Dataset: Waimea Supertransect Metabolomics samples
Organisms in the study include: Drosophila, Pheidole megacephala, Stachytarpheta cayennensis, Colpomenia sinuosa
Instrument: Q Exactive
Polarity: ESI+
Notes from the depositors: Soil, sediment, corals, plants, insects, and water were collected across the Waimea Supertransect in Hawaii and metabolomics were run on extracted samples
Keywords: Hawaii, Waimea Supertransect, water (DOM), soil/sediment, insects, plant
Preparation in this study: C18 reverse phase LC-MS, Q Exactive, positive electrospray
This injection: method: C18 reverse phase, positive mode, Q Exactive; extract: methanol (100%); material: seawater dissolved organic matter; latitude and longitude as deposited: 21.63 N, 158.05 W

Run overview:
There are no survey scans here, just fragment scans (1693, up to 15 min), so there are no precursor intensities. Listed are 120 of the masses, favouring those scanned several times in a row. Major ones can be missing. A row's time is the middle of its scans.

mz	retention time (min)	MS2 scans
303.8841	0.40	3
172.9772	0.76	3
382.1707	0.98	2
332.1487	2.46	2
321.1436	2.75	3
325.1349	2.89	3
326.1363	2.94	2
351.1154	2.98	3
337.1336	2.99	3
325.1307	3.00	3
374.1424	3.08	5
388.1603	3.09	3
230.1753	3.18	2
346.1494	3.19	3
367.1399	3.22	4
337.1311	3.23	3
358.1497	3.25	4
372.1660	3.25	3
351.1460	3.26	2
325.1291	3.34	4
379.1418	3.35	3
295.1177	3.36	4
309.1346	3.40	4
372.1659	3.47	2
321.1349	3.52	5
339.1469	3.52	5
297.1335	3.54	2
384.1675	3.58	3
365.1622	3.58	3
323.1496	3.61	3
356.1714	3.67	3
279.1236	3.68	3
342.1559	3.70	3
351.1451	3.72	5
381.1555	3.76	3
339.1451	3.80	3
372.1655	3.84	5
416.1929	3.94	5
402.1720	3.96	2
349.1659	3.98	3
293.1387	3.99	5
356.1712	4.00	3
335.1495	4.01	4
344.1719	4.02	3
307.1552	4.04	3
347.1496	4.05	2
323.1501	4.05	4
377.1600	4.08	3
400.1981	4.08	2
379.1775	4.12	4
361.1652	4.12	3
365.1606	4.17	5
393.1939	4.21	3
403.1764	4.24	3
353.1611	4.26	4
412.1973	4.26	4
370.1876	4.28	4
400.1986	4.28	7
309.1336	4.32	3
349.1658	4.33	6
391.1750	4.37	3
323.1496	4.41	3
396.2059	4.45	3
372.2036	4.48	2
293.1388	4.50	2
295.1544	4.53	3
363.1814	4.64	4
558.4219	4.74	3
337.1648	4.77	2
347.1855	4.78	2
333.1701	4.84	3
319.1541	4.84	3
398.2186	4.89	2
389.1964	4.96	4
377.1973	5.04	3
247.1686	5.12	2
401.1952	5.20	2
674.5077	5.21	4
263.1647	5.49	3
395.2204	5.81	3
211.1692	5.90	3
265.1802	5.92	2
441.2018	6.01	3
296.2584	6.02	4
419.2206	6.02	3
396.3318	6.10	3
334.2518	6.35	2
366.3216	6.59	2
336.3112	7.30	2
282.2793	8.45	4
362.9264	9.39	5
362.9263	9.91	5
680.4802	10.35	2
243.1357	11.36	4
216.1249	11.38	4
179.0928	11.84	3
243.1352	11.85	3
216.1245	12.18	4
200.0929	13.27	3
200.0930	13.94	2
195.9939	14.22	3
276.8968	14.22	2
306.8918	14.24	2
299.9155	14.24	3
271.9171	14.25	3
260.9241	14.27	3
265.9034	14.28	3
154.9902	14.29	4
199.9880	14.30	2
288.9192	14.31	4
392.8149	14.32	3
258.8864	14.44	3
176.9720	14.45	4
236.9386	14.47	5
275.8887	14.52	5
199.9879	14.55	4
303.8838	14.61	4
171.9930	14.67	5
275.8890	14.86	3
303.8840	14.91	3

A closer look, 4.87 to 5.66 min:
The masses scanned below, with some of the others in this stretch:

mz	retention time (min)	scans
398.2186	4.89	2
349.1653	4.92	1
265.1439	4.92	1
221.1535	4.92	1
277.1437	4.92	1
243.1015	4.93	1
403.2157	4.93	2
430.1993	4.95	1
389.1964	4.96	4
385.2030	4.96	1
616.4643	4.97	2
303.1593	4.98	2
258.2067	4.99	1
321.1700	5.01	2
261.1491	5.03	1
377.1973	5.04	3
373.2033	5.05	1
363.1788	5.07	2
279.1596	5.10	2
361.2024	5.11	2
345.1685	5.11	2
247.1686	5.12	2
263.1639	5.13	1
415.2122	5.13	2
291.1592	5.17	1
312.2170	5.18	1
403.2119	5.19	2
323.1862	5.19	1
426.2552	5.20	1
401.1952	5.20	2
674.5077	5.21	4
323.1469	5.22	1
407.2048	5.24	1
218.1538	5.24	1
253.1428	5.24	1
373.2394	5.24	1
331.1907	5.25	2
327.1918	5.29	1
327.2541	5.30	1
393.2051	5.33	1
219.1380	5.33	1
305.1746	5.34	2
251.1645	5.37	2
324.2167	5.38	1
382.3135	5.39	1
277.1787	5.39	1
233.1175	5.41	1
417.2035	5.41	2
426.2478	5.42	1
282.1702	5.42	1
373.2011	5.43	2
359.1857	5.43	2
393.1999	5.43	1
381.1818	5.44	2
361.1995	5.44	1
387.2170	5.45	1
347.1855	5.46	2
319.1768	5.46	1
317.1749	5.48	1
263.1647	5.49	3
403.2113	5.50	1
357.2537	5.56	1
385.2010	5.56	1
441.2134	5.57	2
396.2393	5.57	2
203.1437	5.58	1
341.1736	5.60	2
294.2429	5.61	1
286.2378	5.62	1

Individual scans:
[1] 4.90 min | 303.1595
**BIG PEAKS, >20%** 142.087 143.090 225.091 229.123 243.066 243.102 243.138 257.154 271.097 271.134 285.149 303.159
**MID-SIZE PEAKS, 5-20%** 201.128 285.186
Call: The ion is C18H23O4+. Estimated probability 0.99.
Fragment ions:
  201.128: C14H17O+ loss of C4H6O3
  225.091: C15H13O2+
  229.123: C15H17O2+ loss of C3H6O2
  243.102: C15H15O3+ loss of C3H8O
  243.138: C16H19O2+ loss of C2H4O2
  257.154: C17H21O2+ loss of CH2O2
  271.134: C17H19O3+ loss of CH4O
  285.149: C18H21O3+ loss of H2O
  303.159: C18H23O4+ (precursor)

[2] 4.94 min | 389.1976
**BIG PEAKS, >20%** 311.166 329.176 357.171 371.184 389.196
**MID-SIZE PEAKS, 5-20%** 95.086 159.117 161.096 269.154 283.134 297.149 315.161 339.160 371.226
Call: Ion C22H29O6+, likely [M+H]+ of C22H28O6; structure open. Estimated probability 0.78.
Fragment ions:
  95.086: C7H11+
  159.117: C12H15+
  161.096: C11H13O+
  269.154: C18H21O2+ loss of C4H8O4
  283.134: C18H19O3+ loss of C4H10O3
  297.149: C19H21O3+ loss of C3H8O3
  311.166: C20H23O3+ loss of C2H6O3
  315.161: C19H23O4+ loss of C3H6O2
  329.176: C20H25O4+ loss of C2H4O2
  339.160: C21H23O4+
  357.171: C21H25O5+ loss of CH4O
  389.196: C22H29O6+ (precursor)

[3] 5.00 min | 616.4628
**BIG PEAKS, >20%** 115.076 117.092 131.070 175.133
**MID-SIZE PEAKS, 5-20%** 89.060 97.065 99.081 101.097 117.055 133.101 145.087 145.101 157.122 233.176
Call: Likely PPG (10), CC(O)COC(C)COC(C)COC(C)COC(C)COC(C)COC(C)COC(C)COC(C)COC(C)CO or a close isomer (C30H62O11, [M+NH4]+). Estimated probability 0.90. Class: Organooxygen compounds.
Ranked candidates for C30H62O11 [M+NH4]+:
  PPG (10), CC(O)COC(C)COC(C)COC(C)COC(C)COC(C)COC(C)COC(C)COC(C)COC(C)CO (0.39)
  CC(O)COC(C)COC(C)COC(C)COC(C)COCC(C)OCC(C)OCC(C)OCC(C)OCC(C)O (0.10)
  other (0.51)
Fragment ions:
  89.060: C4H9O2+
  97.065: C6H9O+
  99.081: C6H11O+
  101.097: C6H13O+
  115.076: C6H11O2+
  117.055: C5H9O3+
  117.092: C6H13O2+
  131.070: C6H11O3+
  133.101: C10H13+
  145.087: C7H13O3+
  145.101: C11H13+
  157.122: C9H17O2+
  175.133: C9H19O3+
  233.176: C12H25O4+

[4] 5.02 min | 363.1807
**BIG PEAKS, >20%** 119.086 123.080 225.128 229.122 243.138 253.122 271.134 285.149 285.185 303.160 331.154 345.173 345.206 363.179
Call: Ion C20H27O6+, likely [M+H]+ of C20H26O6; structure open. Estimated probability 0.81.
Fragment ions:
  119.086: C9H11+
  123.080: C8H11O+
  225.128: C16H17O+ loss of C4H10O5
  229.122: C15H17O2+ loss of C5H10O4
  243.138: C16H19O2+ loss of C4H8O4
  271.134: C17H19O3+ loss of C3H8O3
  285.149: C18H21O3+ loss of C2H6O3
  285.185: C19H25O2+ loss of CH2O4
  303.160: C18H23O4+ loss of C2H4O2
  331.154: C19H23O5+ loss of CH4O
  345.173: C20H25O5+ loss of H2O
  363.179: C20H27O6+ (precursor)

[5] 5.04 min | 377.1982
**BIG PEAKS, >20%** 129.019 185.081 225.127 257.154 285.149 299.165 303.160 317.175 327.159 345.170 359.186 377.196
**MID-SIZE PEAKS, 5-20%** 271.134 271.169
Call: Ion C21H29O6+, likely [M+H]+ of C21H28O6; structure open. Estimated probability 0.86.
Fragment ions:
  129.019: C5H5O4+
  185.081: C9H13O4+ loss of C12H16O2
  225.127: C16H17O+ loss of C5H12O5
  257.154: C17H21O2+ loss of C4H8O4
  271.134: C17H19O3+ loss of C4H10O3
  271.169: C18H23O2+ loss of C3H6O4
  285.149: C18H21O3+ loss of C3H8O3
  299.165: C19H23O3+ loss of C2H6O3
  303.160: C18H23O4+ loss of C3H6O2
  317.175: C19H25O4+ loss of C2H4O2
  327.159: C20H23O4+
  345.170: C20H25O5+ loss of CH4O
  359.186: C21H27O5+ loss of H2O
  377.196: C21H29O6+ (precursor)

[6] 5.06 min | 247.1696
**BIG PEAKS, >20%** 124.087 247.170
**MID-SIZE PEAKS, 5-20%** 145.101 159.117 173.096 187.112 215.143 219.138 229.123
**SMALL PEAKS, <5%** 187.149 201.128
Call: The ion is C16H23O2+.

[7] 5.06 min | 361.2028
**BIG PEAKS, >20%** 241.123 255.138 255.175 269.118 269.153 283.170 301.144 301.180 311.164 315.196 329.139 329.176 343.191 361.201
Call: Ion C21H29O5+, likely [M+H]+ of C21H28O5; structure open. Estimated probability 0.81.
Ranked candidates for C21H28O5 [M+H]+:
  sarcrassin E, COC(=O)C1=CC=C(C(C)C)CCC2=CCCC(C)(OC2=O)C(=O)CC1 (0.18)
  other (0.82)
Fragment ions:
  241.123: C16H17O2+ loss of C5H12O3
  255.138: C17H19O2+ loss of C4H10O3
  255.175: C18H23O+ loss of C3H6O4
  269.153: C18H21O2+ loss of C3H8O3
  283.170: C19H23O2+ loss of C2H6O3
  301.144: C18H21O4+ loss of C3H8O
  301.180: C19H25O3+ loss of C2H4O2
  311.164: C20H23O3+
  315.196: C20H27O3+ loss of CH2O2
  329.176: C20H25O4+ loss of CH4O
  343.191: C21H27O4+ loss of H2O
  361.201: C21H29O5+ (precursor)

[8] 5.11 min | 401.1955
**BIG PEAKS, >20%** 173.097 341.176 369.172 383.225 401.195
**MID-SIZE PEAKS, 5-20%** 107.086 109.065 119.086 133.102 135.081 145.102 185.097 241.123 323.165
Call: Tentative composition C23H29O6+. Estimated probability 0.80.
Fragment ions:
  107.086: C8H11+
  109.065: C7H9O+
  119.086: C9H11+
  133.102: C10H13+
  135.081: C9H11O+
  145.102: C11H13+
  173.097: C12H13O+
  185.097: C13H13O+
  241.123: C16H17O2+ loss of C7H12O4
  323.165: C21H23O3+ loss of C2H6O3
  341.176: C21H25O4+ loss of C2H4O2
  369.172: C22H25O5+ loss of CH4O
  401.195: C23H29O6+ (precursor)

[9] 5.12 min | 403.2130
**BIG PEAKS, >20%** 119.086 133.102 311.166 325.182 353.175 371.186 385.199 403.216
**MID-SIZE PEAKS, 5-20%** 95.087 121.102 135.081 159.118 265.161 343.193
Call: The ion is C23H31O6+. This scan alone may not settle the call. Estimated probability 0.95.
Fragment ions:
  95.087: C7H11+
  119.086: C9H11+
  121.102: C9H13+
  133.102: C10H13+
  135.081: C9H11O+
  159.118: C12H15+
  265.161: C19H21O+ loss of C4H10O5
  311.166: C20H23O3+ loss of C3H8O3
  325.182: C21H25O3+ loss of C2H6O3
  343.193: C21H27O4+ loss of C2H4O2
  353.175: C22H25O4+
  371.186: C22H27O5+ loss of CH4O
  403.216: C23H31O6+ (precursor)

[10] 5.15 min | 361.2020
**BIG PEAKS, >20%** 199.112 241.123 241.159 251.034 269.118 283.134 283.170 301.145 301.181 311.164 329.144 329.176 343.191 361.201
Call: The ion is C21H29O5+. Estimated probability 0.99.
Fragment ions:
  199.112: C14H15O+ loss of C7H14O4
  241.123: C16H17O2+ loss of C5H12O3
  241.159: C17H21O+ loss of C4H8O4
  283.134: C18H19O3+
  283.170: C19H23O2+ loss of C2H6O3
  301.145: C18H21O4+ loss of C3H8O
  301.181: C19H25O3+ loss of C2H4O2
  311.164: C20H23O3+
  329.176: C20H25O4+ loss of CH4O
  343.191: C21H27O4+ loss of H2O
  361.201: C21H29O5+ (precursor)

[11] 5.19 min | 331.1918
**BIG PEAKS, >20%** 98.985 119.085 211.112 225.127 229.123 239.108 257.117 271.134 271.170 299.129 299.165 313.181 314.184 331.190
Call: Tentative composition C20H27O4+. This scan alone may not settle the call. Estimated probability 0.88.
Fragment ions:
  119.085: C9H11+
  211.112: C15H15O+ loss of C5H12O3
  225.127: C16H17O+ loss of C4H10O3
  229.123: C15H17O2+ loss of C5H10O2
  257.117: C16H17O3+ loss of C4H10O
  271.134: C17H19O3+ loss of C3H8O
  271.170: C18H23O2+ loss of C2H4O2
  299.165: C19H23O3+ loss of CH4O
  313.181: C20H25O3+ loss of H2O
  331.190: C20H27O4+ (precursor)

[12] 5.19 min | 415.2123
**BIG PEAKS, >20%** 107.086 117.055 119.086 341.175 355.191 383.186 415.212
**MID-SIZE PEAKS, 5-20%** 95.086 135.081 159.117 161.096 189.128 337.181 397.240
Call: [M+H]+ of C24H30O6, probably Eplerenone, COC(=O)C1CC2=CC(=O)CCC2(C)C23OC2CC2(C)C(CCC24CCC(=O)O4)C13. Estimated probability 0.77.
Ranked candidates for C24H30O6 [M+H]+:
  Eplerenone, COC(=O)C1CC2=CC(=O)CCC2(C)C23OC2CC2(C)C(CCC24CCC(=O)O4)C13 (0.77)
  COC(=O)C1CC2=CC(=O)CCC2(C)C2C3OC3C3(C)C(CCC34CCC(=O)O4)C12 (0.05)
  other (0.18)
Fragment ions:
  95.086: C7H11+
  107.086: C8H11+
  117.055: C5H9O3+
  119.086: C9H11+
  135.081: C9H11O+
  159.117: C12H15+
  161.096: C11H13O+
  189.128: C13H17O+
  337.181: C22H25O3+ loss of C2H6O3
  341.175: C21H25O4+ loss of C3H6O2
  355.191: C22H27O4+ loss of C2H4O2
  383.186: C23H27O5+ loss of CH4O
  415.212: C24H31O6+ (precursor)

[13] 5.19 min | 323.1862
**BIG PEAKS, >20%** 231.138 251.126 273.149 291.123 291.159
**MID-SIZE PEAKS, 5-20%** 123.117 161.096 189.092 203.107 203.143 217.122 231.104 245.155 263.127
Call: The ion is C18H27O5+. Estimated probability 0.99.
Fragment ions:
  123.117: C9H15+
  161.096: C11H13O+ loss of C7H14O4
  189.092: C12H13O2+ loss of C6H14O3
  203.107: C13H15O2+ loss of C5H12O3
  203.143: C14H19O+ loss of C4H8O4
  217.122: C14H17O2+ loss of C4H10O3
  231.138: C15H19O2+ loss of C3H8O3
  245.155: C16H21O2+ loss of C2H6O3
  273.149: C17H21O3+
  291.159: C17H23O4+ loss of CH4O

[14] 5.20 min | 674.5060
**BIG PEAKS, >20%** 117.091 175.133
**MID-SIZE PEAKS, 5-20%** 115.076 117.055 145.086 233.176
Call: [M+NH4]+ of C33H68O12, probably PPG (11), CC(O)COC(C)COC(C)COC(C)COC(C)COC(C)COC(C)COC(C)COC(C)COC(C)COC(C)CO. Estimated probability 0.70. Class: Organooxygen compounds.
Ranked candidates for C33H68O12 [M+NH4]+:
  PPG (11), CC(O)COC(C)COC(C)COC(C)COC(C)COC(C)COC(C)COC(C)COC(C)COC(C)COC(C)CO (0.70)
  other (0.30)
Fragment ions:
  115.076: C6H11O2+
  117.055: C5H9O3+
  117.091: C6H13O2+
  145.086: C7H13O3+
  175.133: C9H19O3+
  233.176: C12H25O4+

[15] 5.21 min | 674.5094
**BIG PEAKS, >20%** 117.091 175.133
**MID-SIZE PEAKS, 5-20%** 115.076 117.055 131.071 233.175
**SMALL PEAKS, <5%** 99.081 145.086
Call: Tentatively PPG (11), CC(O)COC(C)COC(C)COC(C)COC(C)COC(C)COC(C)COC(C)COC(C)COC(C)COC(C)CO (C33H68O12, [M+NH4]+). Estimated probability 0.69. Class: Organooxygen compounds.
Ranked candidates for C33H68O12 [M+NH4]+:
  PPG (11), CC(O)COC(C)COC(C)COC(C)COC(C)COC(C)COC(C)COC(C)COC(C)COC(C)COC(C)CO (0.69)
  other (0.31)
Fragment ions:
  99.081: C6H11O+
  115.076: C6H11O2+
  117.055: C5H9O3+
  117.091: C6H13O2+
  131.071: C6H11O3+
  145.086: C7H13O3+
  175.133: C9H19O3+
  233.175: C12H25O4+

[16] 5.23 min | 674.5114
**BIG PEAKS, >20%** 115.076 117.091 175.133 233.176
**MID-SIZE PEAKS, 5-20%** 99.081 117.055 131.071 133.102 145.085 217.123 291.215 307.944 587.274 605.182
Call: Tentatively PPG (11), CC(O)COC(C)COC(C)COC(C)COC(C)COC(C)COC(C)COC(C)COC(C)COC(C)COC(C)CO (C33H68O12, [M+NH4]+). Estimated probability 0.68. Class: Organooxygen compounds.
Ranked candidates for C33H68O12 [M+NH4]+:
  PPG (11), CC(O)COC(C)COC(C)COC(C)COC(C)COC(C)COC(C)COC(C)COC(C)COC(C)COC(C)CO (0.68)
  other (0.32)
Fragment ions:
  99.081: C6H11O+
  115.076: C6H11O2+
  117.055: C5H9O3+
  117.091: C6H13O2+
  131.071: C6H11O3+
  133.102: C10H13+
  175.133: C9H19O3+
  217.123: C14H17O2+
  233.176: C12H25O4+

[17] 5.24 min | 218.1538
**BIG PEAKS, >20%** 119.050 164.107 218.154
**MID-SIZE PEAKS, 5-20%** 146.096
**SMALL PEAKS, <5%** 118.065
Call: Ion C14H20NO+, likely [M+H]+ of C14H19NO; structure open. Estimated probability 0.98. Class: Benzene and substituted derivatives.
Fragment ions:
  118.065: C8H8N+ loss of C6H12O
  119.050: C8H7O+ loss of C6H13N
  146.096: C10H12N+ loss of C4H8O
  164.107: C10H14NO+ loss of C4H6
  218.154: C14H20NO+ (precursor)

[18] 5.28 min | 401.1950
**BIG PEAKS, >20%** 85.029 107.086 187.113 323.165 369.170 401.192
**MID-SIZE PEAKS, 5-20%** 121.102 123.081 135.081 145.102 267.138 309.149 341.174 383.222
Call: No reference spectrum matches. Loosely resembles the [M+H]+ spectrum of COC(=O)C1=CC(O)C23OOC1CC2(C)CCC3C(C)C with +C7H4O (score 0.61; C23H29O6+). Tentative formulas, best first: C23H29O6+, score 0.79. Under C23H29O6+: assigned ions: 369.170 C22H25O5+, 341.174 C21H25O4+, 323.165 C21H23O3+, 309.149 C20H21O3+, 267.138 C18H19O2+, 187.113 C13H15O+, 145.102 C11H13+, 135.081 C9H11O+, 123.081 C8H11O+, 121.102 C9H13+, 107.086 C8H11+, 85.029 C4H5O2+. Mass differences fit CH4O to 369.170, C2H4O2 to 341.174.

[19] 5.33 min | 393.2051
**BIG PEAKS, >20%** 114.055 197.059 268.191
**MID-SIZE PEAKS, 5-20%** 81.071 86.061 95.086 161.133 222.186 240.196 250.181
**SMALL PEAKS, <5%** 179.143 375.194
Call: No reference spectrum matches. Tentative formulas, best first: C17H33N2O6S+, score 0.50. Small ions: 161.133 C12H17+, 114.055 C5H8NO2+, 95.086 C7H11+, 86.061 C4H8NO+, 81.071 C6H9+.

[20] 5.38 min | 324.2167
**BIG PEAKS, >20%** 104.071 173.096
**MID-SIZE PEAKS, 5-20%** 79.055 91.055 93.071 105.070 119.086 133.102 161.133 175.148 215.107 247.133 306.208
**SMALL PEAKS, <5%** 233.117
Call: The ion is C18H30NO4+. Estimated probability 1.00.
Fragment ions:
  79.055: C6H7+
  91.055: C7H7+
  93.071: C7H9+
  104.071: C4H10NO2+
  105.070: C8H9+
  119.086: C9H11+
  133.102: C10H13+ loss of C8H17NO4
  161.133: C12H17+ loss of C6H13NO4
  173.096: C12H13O+
  175.148: C13H19+ loss of C5H11NO4
  247.133: C15H19O3+
  306.208: C18H28NO3+ loss of H2O

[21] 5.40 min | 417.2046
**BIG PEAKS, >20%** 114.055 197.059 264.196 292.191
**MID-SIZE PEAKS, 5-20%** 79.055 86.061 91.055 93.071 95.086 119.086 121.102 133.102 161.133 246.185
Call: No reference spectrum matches. Tentative formulas, best first: C22H29N2O6+, score 0.20. Small ions: 161.133 C12H17+, 133.102 C10H13+, 121.102 C9H13+, 119.086 C9H11+, 114.055 C5H8NO2+, 95.086 C7H11+, 93.071 C7H9+, 91.055 C7H7+, 86.061 C4H8NO+, 79.055 C6H7+.

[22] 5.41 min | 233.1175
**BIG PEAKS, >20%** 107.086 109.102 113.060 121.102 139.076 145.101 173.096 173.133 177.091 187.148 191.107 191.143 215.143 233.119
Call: The ion is C14H17O3+. Estimated probability 1.00.
Fragment ions:
  107.086: C8H11+ loss of C6H6O3
  109.102: C8H13+ loss of C6H4O3
  113.060: C6H9O2+ loss of C8H8O
  121.102: C9H13+ loss of C5H4O3
  139.076: C8H11O2+ loss of C6H6O
  145.101: C11H13+ loss of C3H4O3
  173.096: C12H13O+ loss of C2H4O2
  177.091: C11H13O2+ loss of C3H4O
  191.107: C12H15O2+ loss of C2H2O
  233.119: C14H17O3+ (precursor)

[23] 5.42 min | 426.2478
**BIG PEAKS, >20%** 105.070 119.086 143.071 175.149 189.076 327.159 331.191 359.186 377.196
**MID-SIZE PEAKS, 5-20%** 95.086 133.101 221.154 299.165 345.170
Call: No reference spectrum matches. Tentative formulas, best first: C22H36NO7+, score 0.57. If right, neutral C22H32O7, [M+NH4]+. Under C22H36NO7+: assigned ions: 377.196 C21H29O6+, 359.186 C21H27O5+, 345.170 C20H25O5+, 331.191 C20H27O4+, 327.159 C20H23O4+, 299.165 C19H23O3+, 221.154 C14H21O2+, 189.076 C8H13O5+, 175.149 C13H19+, 143.071 C7H11O3+, 133.101 C10H13+, 119.086 C9H11+, 105.070 C8H9+, 95.086 C7H11+.

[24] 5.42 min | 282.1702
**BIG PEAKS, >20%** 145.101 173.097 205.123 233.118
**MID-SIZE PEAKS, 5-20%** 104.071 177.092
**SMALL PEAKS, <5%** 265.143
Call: Tentatively COC(=O)C(C)Cc1ccc(C(C)C(=O)OC)cc1 (C15H20O4, [M+NH4]+). Estimated probability 0.52.
Ranked candidates for C15H20O4 [M+NH4]+:
  COC(=O)C(C)Cc1ccc(C(C)C(=O)OC)cc1 (0.52)
  other (0.48)
Fragment ions:
  145.101: C11H13+ loss of C4H11NO4
  173.097: C12H13O+
  177.092: C11H13O2+ loss of C4H11NO2
  205.123: C13H17O2+ loss of C2H7NO2
  233.118: C14H17O3+
  265.143: C15H21O4+ loss of NH3

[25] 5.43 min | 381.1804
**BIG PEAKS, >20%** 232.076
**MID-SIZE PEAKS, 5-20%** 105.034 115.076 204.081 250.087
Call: Ion C22H25N2O4+, likely [M+NH4]+ of C22H21NO4; structure open. Estimated probability 0.99. Class: Benzene and substituted derivatives.
Ranked candidates for C22H21NO4 [M+NH4]+:
  CCC(COC(=O)C(C#N)=C(c1ccccc1)c1ccccc1)CC(=O)O (0.35)
  N#CC(C(=O)OCCCCCC(=O)O)=C(c1ccccc1)c1ccccc1 (in silico) (0.13)
  other (0.52)
Fragment ions:
  105.034: C7H5O+
  115.076: C6H11O2+
  204.081: C15H10N+ loss of C7H15NO4
  232.076: C16H10NO+ loss of C6H15NO3
  250.087: C16H12NO2+ loss of C6H13NO2

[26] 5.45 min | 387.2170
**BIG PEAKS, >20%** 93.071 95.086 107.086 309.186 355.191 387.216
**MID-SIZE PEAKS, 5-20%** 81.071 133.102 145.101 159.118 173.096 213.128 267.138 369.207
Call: The ion is C23H31O5+. Estimated probability 0.95.
Fragment ions:
  81.071: C6H9+
  93.071: C7H9+
  95.086: C7H11+
  107.086: C8H11+
  133.102: C10H13+
  145.101: C11H13+
  159.118: C12H15+
  173.096: C12H13O+
  213.128: C15H17O+ loss of C8H14O4
  267.138: C18H19O2+ loss of C5H12O3
  309.186: C21H25O2+ loss of C2H6O3
  355.191: C22H27O4+ loss of CH4O
  369.207: C23H29O4+ loss of H2O
  387.216: C23H31O5+ (precursor)

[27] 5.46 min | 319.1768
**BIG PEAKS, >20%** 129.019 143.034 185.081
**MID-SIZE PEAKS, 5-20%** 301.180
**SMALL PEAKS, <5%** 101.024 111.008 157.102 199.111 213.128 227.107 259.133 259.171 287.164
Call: Ion C15H27O7+, likely [M+H]+ of C15H26O7; structure open. Estimated probability 0.95. Class: Carboxylic acids and derivatives.
Ranked candidates for C15H26O7 [M+H]+:
  CCCCOC(=O)CC(O)(CC(=O)OCCCC)C(=O)OC (in silico) (0.12)
  CCCCOC(=O)CC(O)(CC(=O)OC)C(=O)OCCCC (in silico) (0.07)
  CCCCOC(CC(=O)OC)(CC(=O)OCCC)C(=O)OC (0.03)
  other (0.78)
Fragment ions:
  101.024: C4H5O3+
  111.008: C5H3O3+
  129.019: C5H5O4+ loss of C10H22O3
  143.034: C6H7O4+ loss of C9H20O3
  157.102: C12H13+
  185.081: C9H13O4+ loss of C6H14O3
  199.111: C14H15O+

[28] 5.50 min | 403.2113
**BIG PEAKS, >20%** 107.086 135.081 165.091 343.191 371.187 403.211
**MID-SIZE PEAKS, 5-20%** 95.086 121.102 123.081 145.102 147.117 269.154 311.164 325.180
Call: Tentative composition C23H31O6+. Estimated probability 0.58.
Fragment ions:
  95.086: C7H11+
  107.086: C8H11+
  121.102: C9H13+
  123.081: C8H11O+
  135.081: C9H11O+
  145.102: C11H13+
  147.117: C11H15+
  165.091: C10H13O2+
  269.154: C18H21O2+ loss of C5H10O4
  311.164: C20H23O3+ loss of C3H8O3
  325.180: C21H25O3+ loss of C2H6O3
  343.191: C21H27O4+ loss of C2H4O2
  371.187: C22H27O5+ loss of CH4O
  403.211: C23H31O6+ (precursor)

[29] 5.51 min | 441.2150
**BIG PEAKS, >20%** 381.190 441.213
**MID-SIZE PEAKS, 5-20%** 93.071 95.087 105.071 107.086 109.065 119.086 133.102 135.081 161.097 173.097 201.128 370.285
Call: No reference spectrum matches. No formula scored well. Small ions: 133.102 C10H13+, 119.086 C9H11+, 107.086 C8H11+, 105.071 C8H9+, 95.087 C7H11+, 93.071 C7H9+.

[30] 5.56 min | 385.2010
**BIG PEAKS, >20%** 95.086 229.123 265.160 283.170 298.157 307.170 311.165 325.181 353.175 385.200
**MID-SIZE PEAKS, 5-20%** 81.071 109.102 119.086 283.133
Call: The ion is C23H29O5+. Estimated probability 0.98.
Fragment ions:
  81.071: C6H9+
  95.086: C7H11+
  109.102: C8H13+
  119.086: C9H11+
  229.123: C15H17O2+ loss of C8H12O3
  265.160: C19H21O+ loss of C4H8O4
  283.133: C18H19O3+ loss of C5H10O2
  283.170: C19H23O2+ loss of C4H6O3
  298.157: C19H22O3+•
  307.170: C21H23O2+ loss of C2H6O3
  311.165: C20H23O3+ loss of C3H6O2
  325.181: C21H25O3+ loss of C2H4O2
  353.175: C22H25O4+ loss of CH4O
  385.200: C23H29O5+ (precursor)

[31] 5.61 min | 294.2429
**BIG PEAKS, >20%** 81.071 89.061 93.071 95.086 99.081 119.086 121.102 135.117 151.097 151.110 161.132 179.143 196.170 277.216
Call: The ion is C18H32NO2+. Estimated probability 0.99.
Fragment ions:
  81.071: C6H9+
  93.071: C7H9+
  95.086: C7H11+ loss of C11H21NO2
  99.081: C6H11O+ loss of C12H21NO
  119.086: C9H11+ loss of C9H21NO2
  121.102: C9H13+ loss of C9H19NO2
  135.117: C10H15+ loss of C8H17NO2
  161.132: C12H17+ loss of C6H15NO2
  179.143: C12H19O+ loss of C6H13NO
  196.170: C12H22NO+ loss of C6H10O
  277.216: C18H29O2+ loss of NH3

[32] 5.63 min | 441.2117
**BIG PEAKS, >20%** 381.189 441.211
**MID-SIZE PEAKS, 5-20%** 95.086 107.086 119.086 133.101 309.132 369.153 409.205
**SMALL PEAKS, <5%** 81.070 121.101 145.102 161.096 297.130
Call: Ion C20H34NaO9+, likely [M+Na]+ of C20H34O9; structure open. Estimated probability 0.92.
Fragment ions:
  81.070: C6H9+
  95.086: C7H11+
  107.086: C8H11+
  119.086: C9H11+
  121.101: C9H13+
  133.101: C10H13+
  145.102: C11H13+
  161.096: C11H13O+
  309.132: C14H22NaO6+ loss of C6H12O3
  369.153: C16H26NaO8+ loss of C4H8O
  381.189: C18H30NaO7+ loss of C2H4O2
  441.211: C20H34NaO9+ (precursor)

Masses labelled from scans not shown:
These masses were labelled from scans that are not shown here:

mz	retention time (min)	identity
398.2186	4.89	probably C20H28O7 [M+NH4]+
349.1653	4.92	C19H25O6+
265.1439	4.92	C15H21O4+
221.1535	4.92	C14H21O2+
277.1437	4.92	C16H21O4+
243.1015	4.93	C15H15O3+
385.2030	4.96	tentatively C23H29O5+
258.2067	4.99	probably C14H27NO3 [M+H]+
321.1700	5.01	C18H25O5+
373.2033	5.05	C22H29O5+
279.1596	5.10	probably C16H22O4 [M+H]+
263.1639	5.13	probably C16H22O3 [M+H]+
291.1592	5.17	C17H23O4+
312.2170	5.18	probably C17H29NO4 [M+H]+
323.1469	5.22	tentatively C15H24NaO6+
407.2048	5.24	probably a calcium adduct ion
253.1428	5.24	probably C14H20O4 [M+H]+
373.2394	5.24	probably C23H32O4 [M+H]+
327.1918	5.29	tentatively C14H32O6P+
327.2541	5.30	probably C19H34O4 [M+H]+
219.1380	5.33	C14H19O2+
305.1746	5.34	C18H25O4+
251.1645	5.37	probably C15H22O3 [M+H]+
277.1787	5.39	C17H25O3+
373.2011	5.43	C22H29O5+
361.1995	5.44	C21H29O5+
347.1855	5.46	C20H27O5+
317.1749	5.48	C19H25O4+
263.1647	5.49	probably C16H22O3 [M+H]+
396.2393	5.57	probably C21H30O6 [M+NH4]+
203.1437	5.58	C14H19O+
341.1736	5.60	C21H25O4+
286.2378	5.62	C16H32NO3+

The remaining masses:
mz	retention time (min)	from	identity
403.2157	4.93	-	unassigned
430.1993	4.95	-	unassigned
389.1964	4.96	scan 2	probably C22H28O6 [M+H]+
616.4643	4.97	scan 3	likely PPG (10) or an isomer, C30H62O11 [M+NH4]+, usually a lab contaminant
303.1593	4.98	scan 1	C18H23O4+
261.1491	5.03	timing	probably [M+H-H2O]+ of the molecule that gives 279.1596 (C16H22O4)
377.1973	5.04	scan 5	probably C21H28O6 [M+H]+
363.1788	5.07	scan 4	probably C20H26O6 [M+H]+
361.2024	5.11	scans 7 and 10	probably C21H28O5 [M+H]+
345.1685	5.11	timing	probably [M+H-H2O]+ of the molecule that gives 363.1788 (C20H26O6)
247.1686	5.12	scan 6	probably C16H23O2+
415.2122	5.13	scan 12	likely Eplerenone, C24H30O6 [M+H]+
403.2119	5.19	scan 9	probably C23H31O6+
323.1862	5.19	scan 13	C18H27O5+
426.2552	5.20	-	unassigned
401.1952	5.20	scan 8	tentatively C23H29O6+
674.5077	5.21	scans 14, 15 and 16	likely PPG (11), C33H68O12 [M+NH4]+, usually a lab contaminant
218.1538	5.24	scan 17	probably C14H19NO [M+H]+
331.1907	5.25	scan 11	tentatively C20H27O4+
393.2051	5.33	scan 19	unassigned
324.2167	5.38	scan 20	C18H30NO4+
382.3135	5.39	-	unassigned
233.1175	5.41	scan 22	C14H17O3+
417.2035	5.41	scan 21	unassigned
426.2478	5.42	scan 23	unassigned
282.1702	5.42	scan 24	tentatively COC(=O)C(C)Cc1ccc(C(C)C(=O)OC)cc1, C15H20O4 [M+NH4]+
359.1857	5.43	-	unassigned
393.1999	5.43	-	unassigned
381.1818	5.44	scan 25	probably C22H21NO4 [M+NH4]+
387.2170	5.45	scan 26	C23H31O5+
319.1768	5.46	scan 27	probably C15H26O7 [M+H]+
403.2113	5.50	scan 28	tentatively C23H31O6+
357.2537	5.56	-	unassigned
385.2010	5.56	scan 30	C23H29O5+
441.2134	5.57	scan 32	probably C20H34O9 [M+Na]+
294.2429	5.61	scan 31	C18H32NO2+

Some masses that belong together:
- At 5.07 min, 2 masses probably come from one molecule, C20H26O6: 363.1788 [M+H]+ and 345.1685 [M+H-H2O]+.
- At 5.10 min, 2 masses probably come from one molecule, C16H22O4: 279.1596 [M+H]+ and 261.1491 [M+H-H2O]+.